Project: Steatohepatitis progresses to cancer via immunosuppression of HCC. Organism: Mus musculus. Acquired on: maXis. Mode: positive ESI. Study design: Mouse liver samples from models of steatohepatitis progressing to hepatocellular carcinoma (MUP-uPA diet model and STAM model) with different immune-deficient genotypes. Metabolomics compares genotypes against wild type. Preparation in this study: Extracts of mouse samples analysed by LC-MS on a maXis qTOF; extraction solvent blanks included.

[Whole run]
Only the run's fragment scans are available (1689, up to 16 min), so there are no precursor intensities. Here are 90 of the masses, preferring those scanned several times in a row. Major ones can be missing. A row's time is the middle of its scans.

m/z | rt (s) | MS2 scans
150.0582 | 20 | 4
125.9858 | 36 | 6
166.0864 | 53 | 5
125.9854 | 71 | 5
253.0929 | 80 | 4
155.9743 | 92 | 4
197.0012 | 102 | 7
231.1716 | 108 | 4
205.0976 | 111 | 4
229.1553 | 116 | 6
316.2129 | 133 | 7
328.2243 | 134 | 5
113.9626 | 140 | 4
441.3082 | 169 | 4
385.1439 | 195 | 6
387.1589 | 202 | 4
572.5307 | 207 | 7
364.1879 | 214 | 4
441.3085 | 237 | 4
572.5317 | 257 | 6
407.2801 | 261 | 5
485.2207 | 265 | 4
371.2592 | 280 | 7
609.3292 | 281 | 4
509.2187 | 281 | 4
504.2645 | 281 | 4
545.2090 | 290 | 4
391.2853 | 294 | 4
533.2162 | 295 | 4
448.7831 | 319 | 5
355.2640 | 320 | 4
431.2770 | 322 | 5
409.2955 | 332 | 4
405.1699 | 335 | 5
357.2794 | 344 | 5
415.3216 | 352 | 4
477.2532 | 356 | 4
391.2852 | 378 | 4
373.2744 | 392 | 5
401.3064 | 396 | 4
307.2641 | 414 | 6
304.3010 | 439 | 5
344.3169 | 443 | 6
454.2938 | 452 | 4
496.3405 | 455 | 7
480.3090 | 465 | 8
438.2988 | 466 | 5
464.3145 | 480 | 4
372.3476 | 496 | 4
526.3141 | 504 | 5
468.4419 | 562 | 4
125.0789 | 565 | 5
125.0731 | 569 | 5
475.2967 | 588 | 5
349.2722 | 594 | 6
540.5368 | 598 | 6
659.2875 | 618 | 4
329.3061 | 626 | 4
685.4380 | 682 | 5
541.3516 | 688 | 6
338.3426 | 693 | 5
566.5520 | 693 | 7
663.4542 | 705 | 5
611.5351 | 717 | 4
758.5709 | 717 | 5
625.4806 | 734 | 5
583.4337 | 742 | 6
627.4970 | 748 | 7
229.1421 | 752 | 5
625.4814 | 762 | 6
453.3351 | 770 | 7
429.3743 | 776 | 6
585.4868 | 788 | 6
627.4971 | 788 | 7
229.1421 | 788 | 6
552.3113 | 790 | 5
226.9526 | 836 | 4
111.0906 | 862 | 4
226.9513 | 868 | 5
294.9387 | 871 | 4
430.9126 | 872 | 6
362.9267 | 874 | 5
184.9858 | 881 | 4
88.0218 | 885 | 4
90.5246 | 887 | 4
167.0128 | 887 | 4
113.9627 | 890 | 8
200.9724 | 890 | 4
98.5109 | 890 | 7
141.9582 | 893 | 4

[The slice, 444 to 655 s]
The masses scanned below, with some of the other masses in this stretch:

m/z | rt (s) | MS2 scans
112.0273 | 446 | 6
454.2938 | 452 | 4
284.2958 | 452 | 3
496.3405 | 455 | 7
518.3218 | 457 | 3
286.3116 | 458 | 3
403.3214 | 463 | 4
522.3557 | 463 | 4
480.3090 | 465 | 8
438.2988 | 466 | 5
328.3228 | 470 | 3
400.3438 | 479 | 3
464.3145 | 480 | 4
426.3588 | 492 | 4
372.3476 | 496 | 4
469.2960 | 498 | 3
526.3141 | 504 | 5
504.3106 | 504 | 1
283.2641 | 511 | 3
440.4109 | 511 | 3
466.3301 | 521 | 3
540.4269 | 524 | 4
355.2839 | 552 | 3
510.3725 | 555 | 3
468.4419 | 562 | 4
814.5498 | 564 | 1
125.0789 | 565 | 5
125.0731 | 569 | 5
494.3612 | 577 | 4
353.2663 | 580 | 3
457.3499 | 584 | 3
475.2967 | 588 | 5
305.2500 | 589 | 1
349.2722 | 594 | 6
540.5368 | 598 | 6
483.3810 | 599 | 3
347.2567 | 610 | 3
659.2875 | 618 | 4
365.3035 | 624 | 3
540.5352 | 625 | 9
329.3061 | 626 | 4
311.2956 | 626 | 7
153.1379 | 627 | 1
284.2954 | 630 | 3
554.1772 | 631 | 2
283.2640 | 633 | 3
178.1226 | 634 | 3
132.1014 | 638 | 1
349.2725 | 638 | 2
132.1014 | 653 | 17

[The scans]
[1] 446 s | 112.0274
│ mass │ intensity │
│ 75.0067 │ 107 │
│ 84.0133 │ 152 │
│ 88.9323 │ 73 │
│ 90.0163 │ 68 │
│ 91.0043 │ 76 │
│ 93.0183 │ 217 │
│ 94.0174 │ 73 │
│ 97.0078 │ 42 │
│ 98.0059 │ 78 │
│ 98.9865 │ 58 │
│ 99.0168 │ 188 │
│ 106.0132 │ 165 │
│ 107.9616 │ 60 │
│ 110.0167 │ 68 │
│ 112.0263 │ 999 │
Losses from the precursor: H2O to 94.0174. No formula scored well. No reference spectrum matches.

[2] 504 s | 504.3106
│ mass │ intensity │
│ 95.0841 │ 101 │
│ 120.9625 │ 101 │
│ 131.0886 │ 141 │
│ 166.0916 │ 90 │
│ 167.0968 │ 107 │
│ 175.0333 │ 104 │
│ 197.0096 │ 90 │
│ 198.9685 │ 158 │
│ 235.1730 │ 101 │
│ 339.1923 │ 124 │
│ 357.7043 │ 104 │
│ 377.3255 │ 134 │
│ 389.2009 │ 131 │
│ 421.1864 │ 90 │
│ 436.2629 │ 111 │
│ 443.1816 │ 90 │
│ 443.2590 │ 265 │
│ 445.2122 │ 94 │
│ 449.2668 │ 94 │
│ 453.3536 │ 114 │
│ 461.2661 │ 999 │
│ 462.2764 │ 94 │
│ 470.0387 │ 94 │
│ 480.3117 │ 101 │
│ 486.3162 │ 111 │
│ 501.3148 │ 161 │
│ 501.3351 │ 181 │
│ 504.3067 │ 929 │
Ion formula C23H48NNaO7P+; adduct and structure open. This scan alone may not settle the call.

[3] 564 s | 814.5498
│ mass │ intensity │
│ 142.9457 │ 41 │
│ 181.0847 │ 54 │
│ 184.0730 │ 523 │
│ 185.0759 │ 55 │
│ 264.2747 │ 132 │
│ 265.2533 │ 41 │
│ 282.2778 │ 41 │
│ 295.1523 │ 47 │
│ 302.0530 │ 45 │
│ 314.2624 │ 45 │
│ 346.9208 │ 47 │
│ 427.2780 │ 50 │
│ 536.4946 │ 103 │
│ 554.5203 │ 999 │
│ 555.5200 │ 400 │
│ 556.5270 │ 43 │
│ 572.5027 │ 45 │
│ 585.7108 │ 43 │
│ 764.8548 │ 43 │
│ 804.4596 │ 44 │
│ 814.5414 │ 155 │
Probably PI-Cer 34:0;O4, C40H80NO13P, as [M+H]+. (p = 0.75).
Assigned peaks:
  m/z 814.5414 C40H81NO13P+ precursor
  m/z 572.5027 C37H66NO3+
  m/z 302.0530 C11H12NO9+
  m/z 295.1523 C16H23O5+
  m/z 282.2778 C18H36NO+
  m/z 265.2533 C18H33O+
  m/z 184.0730 C5H15NO4P+
  m/z 181.0847 C10H13O3+

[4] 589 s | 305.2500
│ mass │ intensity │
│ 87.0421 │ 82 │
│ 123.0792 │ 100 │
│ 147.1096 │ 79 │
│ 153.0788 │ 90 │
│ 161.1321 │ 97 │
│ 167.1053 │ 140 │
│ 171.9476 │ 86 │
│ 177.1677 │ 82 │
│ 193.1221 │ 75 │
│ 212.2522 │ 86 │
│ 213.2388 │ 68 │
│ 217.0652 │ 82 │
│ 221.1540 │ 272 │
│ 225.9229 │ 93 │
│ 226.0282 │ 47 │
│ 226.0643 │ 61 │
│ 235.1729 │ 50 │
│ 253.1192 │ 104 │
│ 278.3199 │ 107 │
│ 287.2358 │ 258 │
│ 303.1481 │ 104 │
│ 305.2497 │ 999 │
Likely formula C20H32O2 ([M+H]+, ion C20H33O2+).

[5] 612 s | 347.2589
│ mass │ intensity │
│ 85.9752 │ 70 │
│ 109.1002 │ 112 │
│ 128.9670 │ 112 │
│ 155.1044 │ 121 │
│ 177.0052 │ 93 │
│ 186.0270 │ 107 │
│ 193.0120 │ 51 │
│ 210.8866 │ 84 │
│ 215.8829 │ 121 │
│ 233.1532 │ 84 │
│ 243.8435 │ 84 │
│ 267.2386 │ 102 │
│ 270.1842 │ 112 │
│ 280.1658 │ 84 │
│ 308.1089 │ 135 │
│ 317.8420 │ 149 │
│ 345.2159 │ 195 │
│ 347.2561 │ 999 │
Ion formula probably C20H36NaO3+. This scan alone may not settle the call.

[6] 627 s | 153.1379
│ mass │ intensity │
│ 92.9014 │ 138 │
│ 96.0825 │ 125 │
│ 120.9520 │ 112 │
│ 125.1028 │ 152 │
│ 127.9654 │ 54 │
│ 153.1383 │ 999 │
Ion formula probably C9H17N2+.

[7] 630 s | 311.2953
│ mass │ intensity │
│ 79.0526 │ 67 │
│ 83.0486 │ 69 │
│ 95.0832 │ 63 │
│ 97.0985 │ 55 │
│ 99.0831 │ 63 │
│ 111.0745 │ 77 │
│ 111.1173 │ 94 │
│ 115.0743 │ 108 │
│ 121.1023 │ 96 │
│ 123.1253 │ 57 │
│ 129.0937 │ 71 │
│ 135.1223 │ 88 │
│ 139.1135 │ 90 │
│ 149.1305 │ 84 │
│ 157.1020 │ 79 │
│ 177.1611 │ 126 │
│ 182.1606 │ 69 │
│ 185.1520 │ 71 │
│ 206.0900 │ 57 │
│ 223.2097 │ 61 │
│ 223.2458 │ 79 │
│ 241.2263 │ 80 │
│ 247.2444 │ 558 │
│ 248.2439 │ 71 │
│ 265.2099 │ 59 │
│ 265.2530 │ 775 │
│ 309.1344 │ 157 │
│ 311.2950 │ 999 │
Likely formula C20H38O2 ([M+H]+, ion C20H39O2+). (p = 0.82). Class: Fatty Acyls.
Assigned peaks:
  m/z 311.2950 C20H39O2+ precursor
  m/z 265.2530 C18H33O+ (C2H6O lost)
  m/z 247.2444 C18H31+
  m/z 185.1520 C11H21O2+ (C9H18 lost)
  m/z 121.1023 C9H13+
  m/z 115.0743 C6H11O2+ (C14H28 lost)
  m/z 111.1173 C8H15+
  m/z 83.0486 C5H7O+
  m/z 79.0526 C6H7+

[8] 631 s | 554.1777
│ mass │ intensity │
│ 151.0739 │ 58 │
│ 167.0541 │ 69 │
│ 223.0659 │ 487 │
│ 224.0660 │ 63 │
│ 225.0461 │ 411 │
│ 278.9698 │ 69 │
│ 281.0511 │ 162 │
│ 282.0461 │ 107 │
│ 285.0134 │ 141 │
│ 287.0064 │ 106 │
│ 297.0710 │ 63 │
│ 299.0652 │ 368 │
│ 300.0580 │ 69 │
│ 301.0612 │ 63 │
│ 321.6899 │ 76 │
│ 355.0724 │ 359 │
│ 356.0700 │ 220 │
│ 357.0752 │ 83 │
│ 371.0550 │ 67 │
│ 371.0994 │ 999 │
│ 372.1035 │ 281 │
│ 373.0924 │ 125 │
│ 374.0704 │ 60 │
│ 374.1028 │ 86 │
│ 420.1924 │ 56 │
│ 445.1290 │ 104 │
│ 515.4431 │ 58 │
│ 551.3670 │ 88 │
No formula scored well. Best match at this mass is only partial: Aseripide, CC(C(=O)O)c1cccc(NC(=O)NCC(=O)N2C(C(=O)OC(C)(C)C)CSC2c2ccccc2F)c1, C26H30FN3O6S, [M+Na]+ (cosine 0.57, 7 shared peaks).

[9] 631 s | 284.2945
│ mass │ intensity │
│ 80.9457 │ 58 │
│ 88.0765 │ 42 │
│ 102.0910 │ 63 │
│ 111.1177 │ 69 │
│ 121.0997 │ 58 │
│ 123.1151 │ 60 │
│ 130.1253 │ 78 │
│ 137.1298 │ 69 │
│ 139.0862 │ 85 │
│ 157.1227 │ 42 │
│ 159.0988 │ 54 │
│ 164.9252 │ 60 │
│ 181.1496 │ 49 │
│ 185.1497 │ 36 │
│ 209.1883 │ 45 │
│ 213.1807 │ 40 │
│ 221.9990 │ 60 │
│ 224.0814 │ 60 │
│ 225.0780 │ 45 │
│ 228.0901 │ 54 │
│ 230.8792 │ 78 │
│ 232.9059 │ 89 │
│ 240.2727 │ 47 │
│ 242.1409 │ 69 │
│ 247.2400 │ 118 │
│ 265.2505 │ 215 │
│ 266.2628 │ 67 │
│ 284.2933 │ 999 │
Ion formula probably C18H38NO+.

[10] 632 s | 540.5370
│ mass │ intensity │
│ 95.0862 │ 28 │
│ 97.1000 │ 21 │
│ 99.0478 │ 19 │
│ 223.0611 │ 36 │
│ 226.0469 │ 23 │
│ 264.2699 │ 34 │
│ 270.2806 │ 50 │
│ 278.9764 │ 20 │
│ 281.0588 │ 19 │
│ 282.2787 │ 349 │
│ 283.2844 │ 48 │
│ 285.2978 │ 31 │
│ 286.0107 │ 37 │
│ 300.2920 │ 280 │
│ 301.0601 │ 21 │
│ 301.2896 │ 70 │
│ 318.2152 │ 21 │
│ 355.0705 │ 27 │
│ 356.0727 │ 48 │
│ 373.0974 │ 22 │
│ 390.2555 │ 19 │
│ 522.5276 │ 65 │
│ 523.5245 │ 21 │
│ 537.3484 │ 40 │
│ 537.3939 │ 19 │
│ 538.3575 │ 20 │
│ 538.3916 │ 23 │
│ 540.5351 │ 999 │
Ion formula probably C34H70NO3+. This scan alone may not settle the call. (p = 0.83).
Assigned peaks:
  m/z 540.5351 C34H70NO3+ precursor
  m/z 522.5276 C34H68NO2+ (H2O lost)
  m/z 300.2920 C18H38NO2+
  m/z 282.2787 C18H36NO+
  m/z 270.2806 C17H36NO+
  m/z 264.2699 C18H34N+
  m/z 97.1000 C7H13+
  m/z 95.0862 C7H11+

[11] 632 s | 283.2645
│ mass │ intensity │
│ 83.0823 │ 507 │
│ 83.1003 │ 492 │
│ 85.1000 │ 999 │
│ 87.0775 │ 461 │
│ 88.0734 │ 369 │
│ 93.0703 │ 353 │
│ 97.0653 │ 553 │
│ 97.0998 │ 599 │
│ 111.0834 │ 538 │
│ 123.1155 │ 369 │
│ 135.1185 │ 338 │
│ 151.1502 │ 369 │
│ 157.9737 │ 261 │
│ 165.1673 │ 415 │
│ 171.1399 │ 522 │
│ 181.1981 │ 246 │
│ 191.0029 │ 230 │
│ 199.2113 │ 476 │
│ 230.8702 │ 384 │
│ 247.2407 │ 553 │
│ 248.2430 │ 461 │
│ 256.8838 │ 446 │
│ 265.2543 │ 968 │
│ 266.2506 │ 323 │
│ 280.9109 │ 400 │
Ion formula probably C18H35O2+. Some main peaks are unassigned, so the spectrum may be mixed.

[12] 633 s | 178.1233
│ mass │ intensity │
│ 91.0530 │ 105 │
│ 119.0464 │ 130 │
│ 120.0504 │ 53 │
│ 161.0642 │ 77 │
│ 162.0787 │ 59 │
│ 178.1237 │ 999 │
Ion formula probably C11H16NO+.

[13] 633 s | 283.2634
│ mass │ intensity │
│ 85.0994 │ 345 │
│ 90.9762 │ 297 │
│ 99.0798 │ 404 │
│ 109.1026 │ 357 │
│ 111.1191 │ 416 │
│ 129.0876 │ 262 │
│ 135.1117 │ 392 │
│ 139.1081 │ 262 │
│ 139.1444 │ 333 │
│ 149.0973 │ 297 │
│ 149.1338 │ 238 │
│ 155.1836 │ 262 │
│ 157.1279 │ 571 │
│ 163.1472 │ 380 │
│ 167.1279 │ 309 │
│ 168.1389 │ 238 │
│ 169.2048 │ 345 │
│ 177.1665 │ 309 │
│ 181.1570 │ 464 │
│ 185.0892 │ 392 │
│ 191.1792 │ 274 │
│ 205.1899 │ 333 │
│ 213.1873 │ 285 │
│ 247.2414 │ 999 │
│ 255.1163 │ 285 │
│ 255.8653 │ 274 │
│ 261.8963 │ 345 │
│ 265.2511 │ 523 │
Losses from the precursor: H2O to 265.2511, 2 H2O to 247.2414. Fragments with one fitting formula: 109.1026 C8H13+, 85.0994 C6H13+. No formula scored well. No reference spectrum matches.

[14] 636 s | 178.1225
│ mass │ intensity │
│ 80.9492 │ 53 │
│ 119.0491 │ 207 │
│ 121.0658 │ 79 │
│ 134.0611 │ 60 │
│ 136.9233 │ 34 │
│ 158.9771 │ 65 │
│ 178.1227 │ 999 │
Likely formula C11H15NO ([M+H]+, ion C11H16NO+). (p = 0.79).
Structure candidates for C11H15NO [M+H]+, most likely first:
  0.13 5-methoxy-1,2,3,4-tetrahydronaphthalen-1-amine, COc1cccc2c1CCCC2N
  0.87 other
Assigned peaks:
  m/z 178.1227 C11H16NO+ precursor
  m/z 134.0611 C8H8NO+ (C3H8 lost)
  m/z 121.0658 C8H9O+ (C3H7N lost)
  m/z 119.0491 C8H7O+ (C3H9N lost)

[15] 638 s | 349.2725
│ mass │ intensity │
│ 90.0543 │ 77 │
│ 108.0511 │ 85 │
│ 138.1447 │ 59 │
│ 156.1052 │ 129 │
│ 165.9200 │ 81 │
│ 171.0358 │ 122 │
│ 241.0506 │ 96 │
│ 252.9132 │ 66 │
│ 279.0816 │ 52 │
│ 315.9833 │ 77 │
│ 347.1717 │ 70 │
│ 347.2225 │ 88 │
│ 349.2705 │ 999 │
Ion formula probably C22H37O3+. This scan alone may not settle the call.

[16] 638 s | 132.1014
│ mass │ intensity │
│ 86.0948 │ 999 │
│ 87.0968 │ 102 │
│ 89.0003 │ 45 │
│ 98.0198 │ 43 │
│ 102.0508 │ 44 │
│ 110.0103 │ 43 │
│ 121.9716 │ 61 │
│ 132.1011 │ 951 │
Likely formula C6H13NO2 ([M+H]+, ion C6H14NO2+). (p = 0.86). Class: Carboxylic acids and derivatives. This scan alone may not settle the call.
Structure candidates for C6H13NO2 [M+H]+, most likely first:
  0.27 Isoleucine, CCC(C)C(N)C(=O)O
  0.05 Leucine, CC(C)CC(N)C(=O)O
  0.68 other
Assigned peaks:
  m/z 132.1011 C6H14NO2+ precursor
  m/z 86.0948 C5H12N+ (CH2O2 lost)

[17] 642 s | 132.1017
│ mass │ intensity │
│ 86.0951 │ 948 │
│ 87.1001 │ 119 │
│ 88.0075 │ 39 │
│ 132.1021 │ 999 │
[M+H]+ of C6H13NO2; a weak lead is Leucine, CC(C)CC(N)C(=O)O or something close to it. (p = 0.63). Class: Carboxylic acids and derivatives.
Assigned peaks:
  m/z 132.1021 C6H14NO2+ precursor
  m/z 86.0951 C5H12N+ (CH2O2 lost)

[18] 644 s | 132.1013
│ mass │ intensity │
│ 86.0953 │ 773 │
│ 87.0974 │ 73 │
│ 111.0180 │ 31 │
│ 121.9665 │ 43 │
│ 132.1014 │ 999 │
Likely Leucine, CC(C)CC(N)C(=O)O or a close isomer (C6H13NO2, [M+H]+). (p = 0.71). Class: Carboxylic acids and derivatives.
Assigned peaks:
  m/z 132.1014 C6H14NO2+ precursor
  m/z 86.0953 C5H12N+ (CH2O2 lost)

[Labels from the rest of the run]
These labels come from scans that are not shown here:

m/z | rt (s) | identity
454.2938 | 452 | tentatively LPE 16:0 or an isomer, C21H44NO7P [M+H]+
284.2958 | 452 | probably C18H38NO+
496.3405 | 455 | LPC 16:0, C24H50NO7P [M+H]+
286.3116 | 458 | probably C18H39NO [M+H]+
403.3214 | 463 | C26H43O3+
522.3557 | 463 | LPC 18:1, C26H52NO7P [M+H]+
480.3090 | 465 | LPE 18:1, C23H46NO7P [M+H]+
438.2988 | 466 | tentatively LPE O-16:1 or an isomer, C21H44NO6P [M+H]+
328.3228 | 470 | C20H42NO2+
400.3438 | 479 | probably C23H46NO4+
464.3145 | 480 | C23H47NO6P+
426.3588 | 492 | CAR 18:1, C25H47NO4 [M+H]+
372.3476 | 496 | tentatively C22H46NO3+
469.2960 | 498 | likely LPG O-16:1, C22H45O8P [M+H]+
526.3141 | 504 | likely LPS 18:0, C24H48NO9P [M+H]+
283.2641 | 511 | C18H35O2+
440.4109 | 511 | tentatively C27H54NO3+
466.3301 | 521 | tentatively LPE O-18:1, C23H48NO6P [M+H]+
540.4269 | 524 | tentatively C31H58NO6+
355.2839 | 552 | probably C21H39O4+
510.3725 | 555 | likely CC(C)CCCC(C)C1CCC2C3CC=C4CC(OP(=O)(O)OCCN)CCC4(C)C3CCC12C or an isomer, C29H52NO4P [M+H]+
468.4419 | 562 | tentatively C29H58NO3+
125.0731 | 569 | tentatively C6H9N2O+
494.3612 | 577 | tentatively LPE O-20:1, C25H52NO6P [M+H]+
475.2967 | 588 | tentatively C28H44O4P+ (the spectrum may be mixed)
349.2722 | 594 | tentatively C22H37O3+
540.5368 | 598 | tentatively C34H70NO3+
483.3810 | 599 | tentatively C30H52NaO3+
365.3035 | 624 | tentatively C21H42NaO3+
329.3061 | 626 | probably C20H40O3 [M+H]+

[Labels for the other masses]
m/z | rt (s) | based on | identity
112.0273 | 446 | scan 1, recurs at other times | unassigned (perhaps background, or a peak's tail)
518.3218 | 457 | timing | probably [M+Na]+ of the molecule that gives 496.3405 (LPC 16:0)
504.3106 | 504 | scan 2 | probably C23H48NNaO7P+
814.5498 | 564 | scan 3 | likely PI-Cer 34:0;O4, C40H80NO13P [M+H]+
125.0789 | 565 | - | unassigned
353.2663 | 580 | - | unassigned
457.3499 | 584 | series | likely a PEG-type polymer or detergent, in a series 44.026 Da apart in neutral mass
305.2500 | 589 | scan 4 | probably C20H32O2 [M+H]+
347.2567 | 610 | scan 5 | tentatively C20H36NaO3+
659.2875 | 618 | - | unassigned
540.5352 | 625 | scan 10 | tentatively C34H70NO3+
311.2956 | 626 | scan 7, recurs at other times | probably C20H38O2 [M+H]+ (perhaps background, or a peak's tail)
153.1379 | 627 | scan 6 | tentatively C9H17N2+
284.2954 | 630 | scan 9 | tentatively C18H38NO+
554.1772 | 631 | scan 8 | unassigned
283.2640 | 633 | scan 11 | tentatively C18H35O2+ (the spectrum may be mixed)
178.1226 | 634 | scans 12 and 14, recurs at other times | probably C11H15NO [M+H]+ (perhaps background, or a peak's tail)
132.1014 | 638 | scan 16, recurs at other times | probably C6H13NO2 [M+H]+ (perhaps background, or a peak's tail)
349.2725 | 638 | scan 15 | tentatively C22H37O3+
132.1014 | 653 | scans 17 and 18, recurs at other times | likely Leucine or an isomer, C6H13NO2 [M+H]+ (perhaps background, or a peak's tail)

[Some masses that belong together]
- At 455 s, 2 masses probably come from one molecule, LPC 16:0 (C24H50NO7P): 496.3405 [M+H]+ and 518.3218 [M+Na]+.